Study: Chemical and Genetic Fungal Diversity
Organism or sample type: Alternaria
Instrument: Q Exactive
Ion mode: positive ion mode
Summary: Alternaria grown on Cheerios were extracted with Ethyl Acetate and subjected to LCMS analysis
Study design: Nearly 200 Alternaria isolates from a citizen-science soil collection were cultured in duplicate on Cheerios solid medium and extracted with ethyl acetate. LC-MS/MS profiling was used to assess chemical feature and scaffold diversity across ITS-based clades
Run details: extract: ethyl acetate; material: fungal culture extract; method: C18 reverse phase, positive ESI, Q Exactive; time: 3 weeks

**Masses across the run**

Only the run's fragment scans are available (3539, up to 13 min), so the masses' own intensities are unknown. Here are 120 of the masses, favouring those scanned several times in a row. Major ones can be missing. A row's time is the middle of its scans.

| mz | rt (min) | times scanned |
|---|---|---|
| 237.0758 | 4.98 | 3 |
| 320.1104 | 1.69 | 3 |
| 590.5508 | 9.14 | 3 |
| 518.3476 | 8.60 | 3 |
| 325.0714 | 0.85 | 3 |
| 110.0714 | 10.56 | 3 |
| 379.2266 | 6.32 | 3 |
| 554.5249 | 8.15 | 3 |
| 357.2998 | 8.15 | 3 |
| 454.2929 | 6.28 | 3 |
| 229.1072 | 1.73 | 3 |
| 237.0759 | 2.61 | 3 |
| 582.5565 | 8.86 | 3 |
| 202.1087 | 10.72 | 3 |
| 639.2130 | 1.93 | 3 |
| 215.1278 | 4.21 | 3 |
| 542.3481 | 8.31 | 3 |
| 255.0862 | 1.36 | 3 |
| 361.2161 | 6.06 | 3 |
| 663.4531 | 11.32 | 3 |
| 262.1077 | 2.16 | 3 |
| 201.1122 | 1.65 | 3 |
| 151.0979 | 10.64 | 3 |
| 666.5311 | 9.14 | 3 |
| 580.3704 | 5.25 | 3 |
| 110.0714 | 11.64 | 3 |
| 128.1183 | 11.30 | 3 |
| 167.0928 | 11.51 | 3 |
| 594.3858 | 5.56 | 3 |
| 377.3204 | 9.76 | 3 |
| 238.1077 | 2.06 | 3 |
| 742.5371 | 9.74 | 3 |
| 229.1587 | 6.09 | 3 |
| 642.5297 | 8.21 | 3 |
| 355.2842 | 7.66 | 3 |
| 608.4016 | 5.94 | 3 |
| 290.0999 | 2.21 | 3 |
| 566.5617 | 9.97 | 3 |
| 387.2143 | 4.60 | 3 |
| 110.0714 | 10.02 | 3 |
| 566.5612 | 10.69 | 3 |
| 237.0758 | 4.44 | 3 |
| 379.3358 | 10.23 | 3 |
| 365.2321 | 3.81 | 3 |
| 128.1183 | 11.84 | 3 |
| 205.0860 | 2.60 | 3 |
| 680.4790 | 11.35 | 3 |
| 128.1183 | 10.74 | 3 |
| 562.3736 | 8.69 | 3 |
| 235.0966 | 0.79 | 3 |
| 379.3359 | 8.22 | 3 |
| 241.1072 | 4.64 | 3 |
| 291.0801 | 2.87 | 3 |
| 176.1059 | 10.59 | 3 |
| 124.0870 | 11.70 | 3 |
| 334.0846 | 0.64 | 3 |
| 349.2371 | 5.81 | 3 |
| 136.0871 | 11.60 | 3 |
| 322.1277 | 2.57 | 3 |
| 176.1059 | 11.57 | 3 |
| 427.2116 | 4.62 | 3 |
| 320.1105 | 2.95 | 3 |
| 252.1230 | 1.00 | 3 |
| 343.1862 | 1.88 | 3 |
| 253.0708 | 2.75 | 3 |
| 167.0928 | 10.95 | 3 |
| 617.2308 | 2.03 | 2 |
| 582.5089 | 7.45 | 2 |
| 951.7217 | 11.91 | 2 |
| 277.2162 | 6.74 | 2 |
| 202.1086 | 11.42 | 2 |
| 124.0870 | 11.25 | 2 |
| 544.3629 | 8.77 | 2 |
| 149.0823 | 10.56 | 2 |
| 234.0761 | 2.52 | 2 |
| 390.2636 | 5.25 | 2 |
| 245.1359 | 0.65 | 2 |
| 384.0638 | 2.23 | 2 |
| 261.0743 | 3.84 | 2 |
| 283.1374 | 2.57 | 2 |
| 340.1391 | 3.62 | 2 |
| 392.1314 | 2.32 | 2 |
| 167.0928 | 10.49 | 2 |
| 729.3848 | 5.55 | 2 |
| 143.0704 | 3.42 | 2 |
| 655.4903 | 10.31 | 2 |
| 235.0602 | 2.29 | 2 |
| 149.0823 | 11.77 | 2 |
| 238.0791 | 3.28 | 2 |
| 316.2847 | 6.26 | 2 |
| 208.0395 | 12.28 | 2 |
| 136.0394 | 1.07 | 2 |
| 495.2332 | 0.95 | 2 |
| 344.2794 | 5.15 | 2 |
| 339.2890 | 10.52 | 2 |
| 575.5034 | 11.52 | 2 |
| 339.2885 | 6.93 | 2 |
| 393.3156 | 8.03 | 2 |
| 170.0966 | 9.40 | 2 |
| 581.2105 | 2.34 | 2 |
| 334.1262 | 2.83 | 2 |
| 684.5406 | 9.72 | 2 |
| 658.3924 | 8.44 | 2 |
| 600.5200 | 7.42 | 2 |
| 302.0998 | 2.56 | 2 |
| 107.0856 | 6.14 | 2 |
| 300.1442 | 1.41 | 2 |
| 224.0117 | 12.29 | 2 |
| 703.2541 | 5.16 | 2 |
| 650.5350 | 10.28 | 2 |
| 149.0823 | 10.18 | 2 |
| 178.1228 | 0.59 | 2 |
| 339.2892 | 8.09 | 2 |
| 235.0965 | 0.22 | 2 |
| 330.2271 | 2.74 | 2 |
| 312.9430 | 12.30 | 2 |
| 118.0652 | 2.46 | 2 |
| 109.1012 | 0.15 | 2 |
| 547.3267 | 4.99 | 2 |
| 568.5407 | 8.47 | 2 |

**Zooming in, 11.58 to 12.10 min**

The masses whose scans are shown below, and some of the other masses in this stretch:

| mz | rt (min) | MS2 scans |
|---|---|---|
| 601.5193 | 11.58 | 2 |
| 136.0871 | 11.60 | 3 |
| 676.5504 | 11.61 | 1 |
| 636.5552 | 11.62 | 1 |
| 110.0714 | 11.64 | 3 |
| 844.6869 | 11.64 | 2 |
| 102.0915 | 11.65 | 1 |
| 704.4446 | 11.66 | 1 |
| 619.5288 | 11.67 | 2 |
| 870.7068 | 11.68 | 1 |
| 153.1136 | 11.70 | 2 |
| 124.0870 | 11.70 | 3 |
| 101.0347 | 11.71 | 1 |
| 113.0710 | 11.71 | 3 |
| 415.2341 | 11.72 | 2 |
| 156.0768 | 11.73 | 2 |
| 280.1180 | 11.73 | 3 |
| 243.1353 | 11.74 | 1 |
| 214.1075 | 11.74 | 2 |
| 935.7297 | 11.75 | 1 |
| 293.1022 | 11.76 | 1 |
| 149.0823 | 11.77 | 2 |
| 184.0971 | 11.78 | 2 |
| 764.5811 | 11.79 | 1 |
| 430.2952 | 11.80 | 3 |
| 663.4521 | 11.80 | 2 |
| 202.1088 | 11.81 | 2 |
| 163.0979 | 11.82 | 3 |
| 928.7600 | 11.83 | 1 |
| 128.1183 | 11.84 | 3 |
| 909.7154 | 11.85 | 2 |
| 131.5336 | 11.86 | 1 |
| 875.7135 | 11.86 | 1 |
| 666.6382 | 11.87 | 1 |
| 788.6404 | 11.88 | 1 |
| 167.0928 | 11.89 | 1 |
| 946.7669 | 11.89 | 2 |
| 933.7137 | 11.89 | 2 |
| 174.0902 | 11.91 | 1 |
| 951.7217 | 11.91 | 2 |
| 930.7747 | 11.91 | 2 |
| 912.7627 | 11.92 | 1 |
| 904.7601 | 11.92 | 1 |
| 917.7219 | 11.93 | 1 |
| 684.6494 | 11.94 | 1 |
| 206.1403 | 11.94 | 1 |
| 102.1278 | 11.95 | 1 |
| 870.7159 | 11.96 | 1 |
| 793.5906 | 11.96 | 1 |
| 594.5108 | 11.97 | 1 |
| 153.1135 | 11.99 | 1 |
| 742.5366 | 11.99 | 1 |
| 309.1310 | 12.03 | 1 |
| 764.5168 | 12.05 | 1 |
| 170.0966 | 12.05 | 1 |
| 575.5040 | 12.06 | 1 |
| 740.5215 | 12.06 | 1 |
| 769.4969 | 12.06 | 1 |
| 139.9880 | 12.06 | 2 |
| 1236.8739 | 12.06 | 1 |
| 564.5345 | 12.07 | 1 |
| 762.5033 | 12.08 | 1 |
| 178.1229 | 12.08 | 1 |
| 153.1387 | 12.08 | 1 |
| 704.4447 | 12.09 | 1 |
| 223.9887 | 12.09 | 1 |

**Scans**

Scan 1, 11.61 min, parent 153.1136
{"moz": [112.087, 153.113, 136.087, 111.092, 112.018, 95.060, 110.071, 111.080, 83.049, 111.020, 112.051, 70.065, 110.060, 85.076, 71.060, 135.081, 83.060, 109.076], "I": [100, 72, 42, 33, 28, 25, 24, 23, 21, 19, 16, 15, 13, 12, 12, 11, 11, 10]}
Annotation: The ion is C7H13N4+.
Annotated peaks:
70.065 C4H8N+ (C3H5N3 lost)
71.060 C3H7N2+ (C4H6N2 lost)
83.060 C4H7N2+ (C3H6N2 lost)
85.076 C4H9N2+ (C3H4N2 lost)
95.060 C5H7N2+ (C2H6N2 lost)
109.076 C6H9N2+ (CH4N2 lost)
110.071 C5H8N3+ (C2H5N lost)
111.092 C6H11N2+ (CH2N2 lost)
112.087 C5H10N3+ (C2H3N lost)
136.087 C7H10N3+ (NH3 lost)
153.113 precursor

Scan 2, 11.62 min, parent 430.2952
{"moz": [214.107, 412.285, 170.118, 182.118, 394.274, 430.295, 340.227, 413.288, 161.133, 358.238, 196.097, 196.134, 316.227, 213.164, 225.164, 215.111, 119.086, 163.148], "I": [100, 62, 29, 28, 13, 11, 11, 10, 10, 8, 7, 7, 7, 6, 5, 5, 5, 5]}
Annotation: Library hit: CCC(C)c1c(O)c(C(=O)C2C3C(C)CC(C)CC3C=CC2C2(C)OC2C)c(O)n1C; C26H39NO4; [M+H]+.
Annotated peaks:
119.086 C9H11+
161.133 C12H17+
163.148 C12H19+
170.118 C9H16NO2+
182.118 C10H16NO2+
196.097 C10H14NO3+
196.134 C11H18NO2+
213.164 C16H21+
214.107 C10H16NO4+
225.164 C17H21+
316.227 C20H30NO2+
340.227 C22H30NO2+ (C4H10O2 lost)
358.238 C22H32NO3+ (C4H8O lost)
394.274 C26H36NO2+ (2 H2O lost)
412.285 C26H38NO3+ (H2O lost)
430.295 precursor

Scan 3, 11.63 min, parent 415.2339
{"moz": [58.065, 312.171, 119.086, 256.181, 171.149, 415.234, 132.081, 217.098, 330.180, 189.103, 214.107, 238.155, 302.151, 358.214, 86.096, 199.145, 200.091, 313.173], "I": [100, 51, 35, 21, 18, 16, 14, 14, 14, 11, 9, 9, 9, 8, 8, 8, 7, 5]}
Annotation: Formula C22H30N4O4, ion [M+H]+. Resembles Tentoxin (O=C1NC(CC(C)C)C(=O)N(C)C(=Cc2ccccc2)C(=O)NCC(=O)N(C)C1C) but not peak for peak; possibly an isomer. (Carboxylic acids and derivatives).
Annotated peaks:
58.065 C3H8N+
86.096 C5H12N+
132.081 C9H10N+
171.149 C9H19N2O+
189.103 C11H13N2O+
199.145 C10H19N2O2+
217.098 C12H13N2O2+
238.155 C12H20N3O2+
256.181 C16H22N3+
312.171 C18H22N3O2+
330.180 C18H24N3O3+ (C4H7NO lost)
358.214 C20H28N3O3+ (C2H3NO lost)
415.234 precursor

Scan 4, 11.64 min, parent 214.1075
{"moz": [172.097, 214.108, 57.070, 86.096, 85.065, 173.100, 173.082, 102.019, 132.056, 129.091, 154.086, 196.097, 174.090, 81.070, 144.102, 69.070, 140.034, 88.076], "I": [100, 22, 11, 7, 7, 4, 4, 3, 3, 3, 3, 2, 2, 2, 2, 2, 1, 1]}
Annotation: The ion is C10H16NO4+.
Annotated peaks:
57.070 C4H9+
85.065 C5H9O+
86.096 C5H12N+
172.097 C8H14NO3+ (C2H2O lost)
214.108 precursor

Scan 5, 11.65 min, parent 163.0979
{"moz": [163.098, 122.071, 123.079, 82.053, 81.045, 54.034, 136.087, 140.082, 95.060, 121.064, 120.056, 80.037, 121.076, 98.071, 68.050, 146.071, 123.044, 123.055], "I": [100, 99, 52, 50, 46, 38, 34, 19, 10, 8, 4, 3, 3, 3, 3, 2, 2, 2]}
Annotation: The ion is C8H11N4+.
Annotated peaks:
54.034 C3H4N+
81.045 C4H5N2+ (C4H6N2 lost)
95.060 C5H7N2+ (C3H4N2 lost)
122.071 C6H8N3+ (C2H3N lost)
123.079 C6H9N3+•
136.087 C7H10N3+ (HCN lost)
163.098 precursor

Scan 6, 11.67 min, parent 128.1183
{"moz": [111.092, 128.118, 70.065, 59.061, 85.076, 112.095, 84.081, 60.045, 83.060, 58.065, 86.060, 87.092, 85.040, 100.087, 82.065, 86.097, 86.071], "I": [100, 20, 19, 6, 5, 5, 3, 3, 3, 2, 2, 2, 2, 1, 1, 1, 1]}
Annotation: The ion is C6H14N3+.
Possible structures for C6H13N3 [M+H]+ (probability):
(2-methyl-1,4,5,6-tetrahydropyrimidin-6-yl)methanamine, CC1=NCCC(CN)N1 (0.12)
3-(3-aminopropylamino)propanenitrile, N#CCCNCCCN (0.06)
other (0.82)
Annotated peaks:
59.061 C2H7N2+ (C4H7N lost)
70.065 C4H8N+ (C2H6N2 lost)
85.076 C4H9N2+ (C2H5N lost)
111.092 C6H11N2+ (NH3 lost)
128.118 precursor

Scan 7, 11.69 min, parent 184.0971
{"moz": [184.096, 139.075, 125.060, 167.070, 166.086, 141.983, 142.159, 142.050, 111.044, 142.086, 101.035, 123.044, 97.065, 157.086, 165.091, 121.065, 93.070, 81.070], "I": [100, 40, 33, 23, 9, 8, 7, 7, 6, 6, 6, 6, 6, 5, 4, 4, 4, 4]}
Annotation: The ion is C9H14NO3+.
Annotated peaks:
81.070 C6H9+
93.070 C7H9+ (C2H5NO3 lost)
97.065 C6H9O+ (C3H5NO2 lost)
111.044 C6H7O2+ (C3H7NO lost)
121.065 C8H9O+ (CH5NO2 lost)
123.044 C7H7O2+ (C2H7NO lost)
125.060 C7H9O2+ (C2H5NO lost)
139.075 C8H11O2+ (CH3NO lost)
142.050 C6H8NO3+ (C3H6 lost)
142.086 C7H12NO2+ (C2H2O lost)
157.086 C8H13O3+ (HCN lost)
166.086 C9H12NO2+ (H2O lost)
167.070 C9H11O3+ (NH3 lost)
184.096 precursor

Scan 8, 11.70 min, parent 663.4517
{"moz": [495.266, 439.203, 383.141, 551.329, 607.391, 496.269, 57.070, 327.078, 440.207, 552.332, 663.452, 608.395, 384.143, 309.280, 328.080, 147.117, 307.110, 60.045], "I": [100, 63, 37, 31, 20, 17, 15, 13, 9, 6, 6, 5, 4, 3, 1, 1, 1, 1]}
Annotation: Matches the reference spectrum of Tris(2,4-di-tert-butylphenyl)phosphate. Formula C42H63O4P, ion [M+H]+, structure CC(C)(C)c1ccc(OP(=O)(Oc2ccc(C(C)(C)C)cc2C(C)(C)C)Oc2ccc(C(C)(C)C)cc2C(C)(C)C)c(C(C)(C)C)c1. Class: Organic acids and derivatives / Organic phosphoric acids and derivatives.
Annotated peaks:
327.078 C18H16O4P+
383.141 C22H24O4P+
439.203 C26H32O4P+
495.266 C30H40O4P+
551.329 C34H48O4P+
607.391 C38H56O4P+ (C4H8 lost)
663.452 precursor

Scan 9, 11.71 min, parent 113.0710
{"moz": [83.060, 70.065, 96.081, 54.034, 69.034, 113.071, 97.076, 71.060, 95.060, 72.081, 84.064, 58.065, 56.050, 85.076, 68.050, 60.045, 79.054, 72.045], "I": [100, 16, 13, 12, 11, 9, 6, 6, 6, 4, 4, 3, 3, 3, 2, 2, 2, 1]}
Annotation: The ion is C5H9N2O+.
Annotated peaks:
54.034 C3H4N+ (C2H5NO lost)
69.034 C4H5O+ (CH4N2 lost)
70.065 C4H8N+ (HNCO lost)
71.060 C3H7N2+ (C2H2O lost)
83.060 C4H7N2+ (CH2O lost)
95.060 C5H7N2+ (H2O lost)
113.071 precursor

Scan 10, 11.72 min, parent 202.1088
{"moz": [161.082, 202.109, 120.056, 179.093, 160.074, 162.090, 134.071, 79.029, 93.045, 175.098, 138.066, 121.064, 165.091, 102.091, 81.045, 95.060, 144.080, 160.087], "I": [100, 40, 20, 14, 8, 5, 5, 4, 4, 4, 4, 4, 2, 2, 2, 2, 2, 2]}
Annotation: The ion is C10H12N5+.
Annotated peaks:
79.029 C4H3N2+
120.056 C6H6N3+ (C4H6N2 lost)
134.071 C7H8N3+ (C3H4N2 lost)
161.082 C8H9N4+ (C2H3N lost)
202.109 precursor

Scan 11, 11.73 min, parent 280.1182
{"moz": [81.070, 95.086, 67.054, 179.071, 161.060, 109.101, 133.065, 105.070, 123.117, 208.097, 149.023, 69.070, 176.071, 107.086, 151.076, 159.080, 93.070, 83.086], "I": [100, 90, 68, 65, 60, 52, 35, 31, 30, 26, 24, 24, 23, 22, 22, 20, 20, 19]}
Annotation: Tentative composition C14H18NO5+.
Possible structures for C14H17NO5 [M+H]+ (probability):
C=C1C(O)C2(C(=O)N1OC)C(=CCC)C=CC(=O)C2O (0.21)
other (0.79)
Annotated peaks:
67.054 C5H7+
69.070 C5H9+
81.070 C6H9+
83.086 C6H11+
93.070 C7H9+
95.086 C7H11+
105.070 C8H9+
107.086 C8H11+
109.101 C8H13+
123.117 C9H15+
133.065 C9H9O+
149.023 C8H5O3+
151.076 C9H11O2+
159.080 C11H11O+
161.060 C10H9O2+
176.071 C10H10NO2+
179.071 C10H11O3+
208.097 C11H14NO3+ (C3H4O2 lost)

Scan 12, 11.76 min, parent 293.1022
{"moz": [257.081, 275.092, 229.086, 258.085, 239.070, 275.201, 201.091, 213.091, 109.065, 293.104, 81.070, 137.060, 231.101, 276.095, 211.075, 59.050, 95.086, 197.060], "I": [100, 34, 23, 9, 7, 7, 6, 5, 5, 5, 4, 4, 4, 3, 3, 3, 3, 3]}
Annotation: Level 3: C15H16O6 | [M+H]+ | Altenuene or isomer | COc1cc(O)c2c(c1)C1=CC(O)C(O)CC1(C)OC2=O. (Organoheterocyclic compounds / Benzopyrans).
Annotated peaks:
197.060 C13H9O2+
201.091 C13H13O2+ (C2H4O4 lost)
211.075 C14H11O2+
213.091 C14H13O2+ (CH4O4 lost)
229.086 C14H13O3+ (CH2O2 + H2O lost)
231.101 C14H15O3+ (CH2O3 lost)
239.070 C15H11O3+ (3 H2O lost)
257.081 C15H13O4+ (2 H2O lost)
275.092 C15H15O5+ (H2O lost)
293.104 precursor

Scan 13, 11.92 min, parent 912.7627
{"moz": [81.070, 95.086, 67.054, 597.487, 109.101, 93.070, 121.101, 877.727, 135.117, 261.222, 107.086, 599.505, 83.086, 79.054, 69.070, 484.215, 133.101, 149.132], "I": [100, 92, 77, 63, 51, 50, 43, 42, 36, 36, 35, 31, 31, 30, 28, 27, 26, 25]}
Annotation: Tentative composition C57H102NO7+.
Annotated peaks:
67.054 C5H7+
69.070 C5H9+
79.054 C6H7+
81.070 C6H9+
83.086 C6H11+
93.070 C7H9+
95.086 C7H11+
107.086 C8H11+
109.101 C8H13+
133.101 C10H13+
135.117 C10H15+
149.132 C11H17+
261.222 C18H29O+
597.487 C39H65O4+
599.505 C39H67O4+
877.727 C57H97O6+ (H2O + NH3 lost)

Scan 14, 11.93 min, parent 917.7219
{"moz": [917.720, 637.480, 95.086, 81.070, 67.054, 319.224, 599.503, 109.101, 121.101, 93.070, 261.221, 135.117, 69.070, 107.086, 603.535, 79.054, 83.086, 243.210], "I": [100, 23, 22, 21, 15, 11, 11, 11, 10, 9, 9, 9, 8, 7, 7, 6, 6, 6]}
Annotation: Likely formula C57H98O7 ([M+Na]+, ion C57H98NaO7+).
Annotated peaks:
67.054 C5H7+
69.070 C5H9+
79.054 C6H7+
81.070 C6H9+
83.086 C6H11+
93.070 C7H9+
95.086 C7H11+
107.086 C8H11+
109.101 C8H13+
135.117 C10H15+
243.210 C18H27+
261.221 C18H29O+
319.224 C18H32NaO3+
603.535 C39H71O4+
637.480 C39H66NaO5+
917.720 precursor

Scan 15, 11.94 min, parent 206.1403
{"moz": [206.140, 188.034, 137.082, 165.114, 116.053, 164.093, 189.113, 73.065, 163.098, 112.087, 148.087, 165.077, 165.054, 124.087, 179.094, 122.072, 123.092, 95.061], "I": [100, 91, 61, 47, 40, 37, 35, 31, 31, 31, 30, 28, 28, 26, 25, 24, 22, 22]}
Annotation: Tentative composition C10H16N5+. Another ion of the same compound would help confirm this.
Annotated peaks:
95.061 C5H7N2+
112.087 C5H10N3+ (C5H6N2 lost)
122.072 C6H8N3+ (C4H8N2 lost)
123.092 C7H11N2+ (C3H5N3 lost)
124.087 C6H10N3+ (C4H6N2 lost)
137.082 C6H9N4+ (C4H7N lost)
148.087 C8H10N3+ (C2H6N2 lost)
163.098 C8H11N4+ (C2H5N lost)
164.093 C7H10N5+ (C3H6 lost)
165.114 C8H13N4+ (C2H3N lost)
189.113 C10H13N4+ (NH3 lost)
206.140 precursor

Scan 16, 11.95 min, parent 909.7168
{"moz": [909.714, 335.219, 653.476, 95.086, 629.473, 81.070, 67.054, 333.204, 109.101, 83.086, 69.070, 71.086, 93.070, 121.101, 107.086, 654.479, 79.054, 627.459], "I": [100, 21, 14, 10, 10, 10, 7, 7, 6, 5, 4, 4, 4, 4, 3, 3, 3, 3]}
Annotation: Tentative composition C55H98NaO8+.
Annotated peaks:
67.054 C5H7+
69.070 C5H9+
71.086 C5H11+
79.054 C6H7+
81.070 C6H9+
83.086 C6H11+
93.070 C7H9+
95.086 C7H11+
107.086 C8H11+
109.101 C8H13+
333.204 C18H30NaO4+
335.219 C18H32NaO4+
627.459 C37H64NaO6+
629.473 C37H66NaO6+
653.476 C39H66NaO6+
909.714 precursor

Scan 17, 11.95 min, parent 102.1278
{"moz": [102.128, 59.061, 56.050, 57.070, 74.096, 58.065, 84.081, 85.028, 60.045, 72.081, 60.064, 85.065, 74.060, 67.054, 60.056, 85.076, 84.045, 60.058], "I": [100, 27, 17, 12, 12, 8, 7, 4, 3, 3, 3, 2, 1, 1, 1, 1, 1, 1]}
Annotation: The ion is C6H16N+.

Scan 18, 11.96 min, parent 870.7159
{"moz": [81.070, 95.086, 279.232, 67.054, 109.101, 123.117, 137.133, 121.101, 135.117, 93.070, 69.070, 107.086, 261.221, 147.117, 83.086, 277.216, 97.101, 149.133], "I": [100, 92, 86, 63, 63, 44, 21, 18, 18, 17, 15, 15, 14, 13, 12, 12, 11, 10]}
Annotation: Small ions: 149.133 C11H17+, 147.117 C11H15+, 137.133 C10H17+, 135.117 C10H15+, 123.117 C9H15+, 109.101 C8H13+, 107.086 C8H11+, 97.101 C7H13+, 95.086 C7H11+, 93.070 C7H9+, 83.086 C6H11+, 81.070 C6H9+, 69.070 C5H9+, 67.054 C5H7+. No formula scored well. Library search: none.

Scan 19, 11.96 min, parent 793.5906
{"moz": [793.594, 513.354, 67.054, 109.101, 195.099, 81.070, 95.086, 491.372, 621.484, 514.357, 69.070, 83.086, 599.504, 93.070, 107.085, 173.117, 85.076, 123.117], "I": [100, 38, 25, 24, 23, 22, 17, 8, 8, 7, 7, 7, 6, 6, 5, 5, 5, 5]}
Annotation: Small ions: 173.117 C9H17O3+, 123.117 C9H15+, 109.101 C8H13+, 107.085 C8H11+, 95.086 C7H11+, 93.070 C7H9+, 85.076 C4H9N2+, 83.086 C6H11+, 81.070 C6H9+, 69.070 C5H9+, 67.054 C5H7+. No formula scored well. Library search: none.

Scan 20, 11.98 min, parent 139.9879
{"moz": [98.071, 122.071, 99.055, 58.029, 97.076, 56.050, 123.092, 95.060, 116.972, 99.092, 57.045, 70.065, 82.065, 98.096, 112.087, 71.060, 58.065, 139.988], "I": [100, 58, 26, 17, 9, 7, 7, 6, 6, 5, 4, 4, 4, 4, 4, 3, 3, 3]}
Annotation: No formula scored well. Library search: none.

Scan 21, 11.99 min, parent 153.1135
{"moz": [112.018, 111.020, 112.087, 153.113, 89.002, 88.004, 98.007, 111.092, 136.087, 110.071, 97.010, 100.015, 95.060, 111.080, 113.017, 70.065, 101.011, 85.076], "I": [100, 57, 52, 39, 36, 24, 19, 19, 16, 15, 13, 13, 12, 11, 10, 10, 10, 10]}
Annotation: The ion is C7H13N4+. Much of the strong signal is not assigned to this ion.

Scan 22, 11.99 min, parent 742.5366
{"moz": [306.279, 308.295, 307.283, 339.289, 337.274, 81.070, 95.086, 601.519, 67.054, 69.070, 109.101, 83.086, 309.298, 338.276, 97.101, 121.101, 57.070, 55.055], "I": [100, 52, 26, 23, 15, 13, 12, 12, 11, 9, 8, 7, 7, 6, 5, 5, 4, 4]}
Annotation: [M+H]+ of C41H76NO8P; a weak lead is LNAPE 18:1/N-18:2, CCCCCC=CCC=CCCCCCCCC(=O)NCCOP(=O)(O)OCC(O)COC(=O)CCCCCCCC=CCCCCCCCC or something close to it. Likely class: Glycerophospholipids.
Annotated peaks:
57.070 C4H9+
67.054 C5H7+
69.070 C5H9+
81.070 C6H9+
83.086 C6H11+
95.086 C7H11+
97.101 C7H13+
109.101 C8H13+
306.279 C20H36NO+
308.295 C20H38NO+
337.274 C21H37O3+
339.289 C21H39O3+
601.519 C39H69O4+

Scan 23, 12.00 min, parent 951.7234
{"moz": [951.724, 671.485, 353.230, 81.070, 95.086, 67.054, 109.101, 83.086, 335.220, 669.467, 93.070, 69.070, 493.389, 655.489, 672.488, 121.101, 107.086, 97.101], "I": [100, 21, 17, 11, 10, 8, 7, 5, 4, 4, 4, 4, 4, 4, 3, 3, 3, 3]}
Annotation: Tentative composition C57H100NaO9+.
Annotated peaks:
67.054 C5H7+
69.070 C5H9+
81.070 C6H9+
83.086 C6H11+
93.070 C7H9+
95.086 C7H11+
97.101 C7H13+
107.086 C8H11+
109.101 C8H13+
335.220 C18H32NaO4+
353.230 C18H34NaO5+
493.389 C30H53O5+
655.489 C39H68NaO6+
671.485 C39H68NaO7+
951.724 precursor

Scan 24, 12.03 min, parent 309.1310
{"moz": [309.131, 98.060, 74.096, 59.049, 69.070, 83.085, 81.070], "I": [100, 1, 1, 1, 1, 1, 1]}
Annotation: Likely formula C14H22O6 ([M+Na]+, ion C14H22NaO6+). A better scan would help confirm this.
Annotated peaks:
59.049 C3H7O+
69.070 C5H9+
81.070 C6H9+
83.085 C6H11+
309.131 precursor

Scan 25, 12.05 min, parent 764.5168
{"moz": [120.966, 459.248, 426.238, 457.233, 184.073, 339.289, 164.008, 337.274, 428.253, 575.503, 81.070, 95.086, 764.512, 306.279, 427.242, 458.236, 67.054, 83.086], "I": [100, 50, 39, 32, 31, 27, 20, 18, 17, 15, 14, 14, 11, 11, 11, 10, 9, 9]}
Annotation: Comes out with scan 22, and the two masses fit one molecule, C41H76NO8P, as [M+H]+ there and [M+Na]+ here. So this ion is probably C41H76NNaO8P+.
Annotated peaks:
67.054 C5H7+
81.070 C6H9+
83.086 C6H11+
95.086 C7H11+
164.008 C2H8NNaO4P+
306.279 C20H36NO+
337.274 C21H37O3+
339.289 C21H39O3+
426.238 C20H38NNaO5P+
428.253 C20H40NNaO5P+
457.233 C21H39NaO7P+
459.248 C21H41NaO7P+
764.512 precursor

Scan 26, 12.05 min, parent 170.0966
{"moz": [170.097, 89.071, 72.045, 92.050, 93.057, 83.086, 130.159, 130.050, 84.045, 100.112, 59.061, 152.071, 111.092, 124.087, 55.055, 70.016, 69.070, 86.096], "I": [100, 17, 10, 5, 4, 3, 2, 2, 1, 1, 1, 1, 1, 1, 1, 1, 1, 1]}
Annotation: The ion is C12H12N+.

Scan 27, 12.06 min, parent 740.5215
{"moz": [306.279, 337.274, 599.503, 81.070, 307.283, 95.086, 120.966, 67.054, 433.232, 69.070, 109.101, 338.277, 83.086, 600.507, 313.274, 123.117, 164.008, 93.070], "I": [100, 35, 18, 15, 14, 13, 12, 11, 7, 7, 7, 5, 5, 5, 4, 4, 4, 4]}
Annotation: Likely formula C41H74NO8P ([M+H]+, ion C41H75NO8P+). Likely class: Glycerophospholipids.
Annotated peaks:
67.054 C5H7+
69.070 C5H9+
81.070 C6H9+
83.086 C6H11+
95.086 C7H11+
109.101 C8H13+
123.117 C9H15+
306.279 C20H36NO+
313.274 C19H37O3+
337.274 C21H37O3+
599.503 C39H67O4+

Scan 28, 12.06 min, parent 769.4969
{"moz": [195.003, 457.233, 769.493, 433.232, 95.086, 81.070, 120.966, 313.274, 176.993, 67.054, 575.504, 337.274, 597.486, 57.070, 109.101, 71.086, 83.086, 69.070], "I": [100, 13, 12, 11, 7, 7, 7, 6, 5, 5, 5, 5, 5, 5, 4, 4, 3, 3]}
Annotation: Likely formula C40H75O10P ([M+Na]+, ion C40H75NaO10P+). Likely class: Glycerophospholipids. A better scan would help confirm this.
Annotated peaks:
57.070 C4H9+
67.054 C5H7+
81.070 C6H9+
95.086 C7H11+
176.993 C3H7NaO5P+
195.003 C3H9NaO6P+
313.274 C19H37O3+
337.274 C21H37O3+
433.232 C19H39NaO7P+
457.233 C21H39NaO7P+
575.504 C37H67O4+
769.493 precursor

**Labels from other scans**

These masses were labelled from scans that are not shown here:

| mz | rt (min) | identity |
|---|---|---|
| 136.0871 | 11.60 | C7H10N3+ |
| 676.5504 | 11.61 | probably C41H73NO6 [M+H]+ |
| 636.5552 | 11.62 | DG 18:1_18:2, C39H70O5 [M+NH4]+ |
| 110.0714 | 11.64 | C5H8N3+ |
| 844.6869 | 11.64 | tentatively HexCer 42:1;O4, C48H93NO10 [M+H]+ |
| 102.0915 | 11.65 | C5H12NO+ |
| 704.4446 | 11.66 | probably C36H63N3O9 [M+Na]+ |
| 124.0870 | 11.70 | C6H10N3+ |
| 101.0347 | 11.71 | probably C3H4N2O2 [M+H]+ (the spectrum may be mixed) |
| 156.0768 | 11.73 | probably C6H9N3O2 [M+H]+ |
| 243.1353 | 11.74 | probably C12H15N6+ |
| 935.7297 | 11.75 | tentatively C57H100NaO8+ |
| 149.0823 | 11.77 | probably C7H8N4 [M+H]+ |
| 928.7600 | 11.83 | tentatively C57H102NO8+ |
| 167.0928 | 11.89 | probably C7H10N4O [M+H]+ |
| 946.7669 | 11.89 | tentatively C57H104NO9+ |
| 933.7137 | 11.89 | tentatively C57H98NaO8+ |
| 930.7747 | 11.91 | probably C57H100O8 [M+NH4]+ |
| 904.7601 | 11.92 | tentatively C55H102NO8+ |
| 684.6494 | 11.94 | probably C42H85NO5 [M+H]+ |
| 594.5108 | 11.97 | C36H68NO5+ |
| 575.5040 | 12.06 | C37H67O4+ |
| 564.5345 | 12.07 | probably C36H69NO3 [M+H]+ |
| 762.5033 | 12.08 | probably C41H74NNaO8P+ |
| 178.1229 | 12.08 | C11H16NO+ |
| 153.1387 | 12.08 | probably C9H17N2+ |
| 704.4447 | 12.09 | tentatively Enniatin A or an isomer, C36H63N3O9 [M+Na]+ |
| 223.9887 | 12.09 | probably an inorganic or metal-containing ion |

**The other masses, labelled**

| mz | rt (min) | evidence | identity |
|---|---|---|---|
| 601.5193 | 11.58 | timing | probably [M+H-H2O]+ of the molecule that gives 636.5552 (DG 18:1_18:2) |
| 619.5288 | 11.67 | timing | probably [M+H]+ of the molecule that gives 636.5552 (DG 18:1_18:2) |
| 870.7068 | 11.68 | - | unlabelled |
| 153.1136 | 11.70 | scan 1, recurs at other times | C7H13N4+ (perhaps background, or a peak's tail) |
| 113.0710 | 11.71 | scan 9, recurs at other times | C5H9N2O+ (perhaps background, or a peak's tail) |
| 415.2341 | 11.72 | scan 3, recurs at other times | tentatively Tentoxin or an isomer, C22H30N4O4 [M+H]+ (perhaps background, or a peak's tail) |
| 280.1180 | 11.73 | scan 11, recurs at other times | tentatively C14H18NO5+ (perhaps background, or a peak's tail) |
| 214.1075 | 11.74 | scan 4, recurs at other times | C10H16NO4+ (perhaps background, or a peak's tail) |
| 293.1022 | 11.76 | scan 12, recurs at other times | tentatively Altenuene or an isomer, C15H16O6 [M+H]+ (perhaps background, or a peak's tail) |
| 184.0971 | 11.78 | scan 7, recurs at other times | C9H14NO3+ (perhaps background, or a peak's tail) |
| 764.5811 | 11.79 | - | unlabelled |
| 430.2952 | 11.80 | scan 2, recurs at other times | putatively CCC(C)c1c(O)c(C(=O)C2C3C(C)CC(C)CC3C=CC2C2(C)OC2C)c(O)n1C, C26H39NO4 [M+H]+ (perhaps background, or a peak's tail) |
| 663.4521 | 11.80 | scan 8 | putatively Tris(2,4-di-tert-butylphenyl)phosphate, C42H63O4P [M+H]+, usually a lab contaminant |
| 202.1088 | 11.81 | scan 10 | C10H12N5+ |
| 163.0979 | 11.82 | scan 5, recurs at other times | C8H11N4+ (perhaps background, or a peak's tail) |
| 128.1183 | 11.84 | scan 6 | C6H14N3+ |
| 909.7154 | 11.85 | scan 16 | tentatively C55H98NaO8+ |
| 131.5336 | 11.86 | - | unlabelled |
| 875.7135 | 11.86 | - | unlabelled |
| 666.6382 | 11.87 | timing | probably [M+H-H2O]+ of the molecule that gives 684.6494 (C42H85NO5) |
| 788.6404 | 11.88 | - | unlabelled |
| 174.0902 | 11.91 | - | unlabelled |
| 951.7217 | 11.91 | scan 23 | tentatively C57H100NaO9+ |
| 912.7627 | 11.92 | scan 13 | tentatively C57H102NO7+ |
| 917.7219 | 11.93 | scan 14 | probably C57H98O7 [M+Na]+ |
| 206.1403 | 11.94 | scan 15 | tentatively C10H16N5+ |
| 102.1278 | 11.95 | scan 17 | probably C6H16N+ |
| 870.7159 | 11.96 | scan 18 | unlabelled |
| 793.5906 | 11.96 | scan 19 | unlabelled |
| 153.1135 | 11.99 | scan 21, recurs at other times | probably C7H13N4+ (the spectrum may be mixed) (perhaps background, or a peak's tail) |
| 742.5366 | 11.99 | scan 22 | tentatively LNAPE 18:1/N-18:2 or an isomer, C41H76NO8P [M+H]+ |
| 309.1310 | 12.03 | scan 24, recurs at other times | probably C14H22O6 [M+Na]+ (perhaps background, or a peak's tail) |
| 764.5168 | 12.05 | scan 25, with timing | probably [M+Na]+ of the molecule that gives 742.5366 (tentatively LNAPE 18:1/N-18:2 or an isomer) |
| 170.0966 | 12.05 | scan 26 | probably C12H12N+ |
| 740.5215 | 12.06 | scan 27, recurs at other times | probably C41H74NO8P [M+H]+ (perhaps background, or a peak's tail) |
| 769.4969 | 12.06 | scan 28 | probably C40H75O10P [M+Na]+ |
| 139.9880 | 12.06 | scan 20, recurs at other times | unlabelled (perhaps background, or a peak's tail) |
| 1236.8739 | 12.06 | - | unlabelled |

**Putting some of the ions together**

- At 11.62 min, 3 masses probably come from one molecule, DG 18:1_18:2 (C39H70O5): 636.5552 [M+NH4]+, 619.5288 [M+H]+ and 601.5193 [M+H-H2O]+.
- At 11.94 min, 2 masses probably come from one molecule, C42H85NO5: 684.6494 [M+H]+ and 666.6382 [M+H-H2O]+.
- At 11.99 min, 2 masses probably come from one molecule, tentatively LNAPE 18:1/N-18:2 or an isomer (C41H76NO8P): 742.5366 [M+H]+ and 764.5168 [M+Na]+.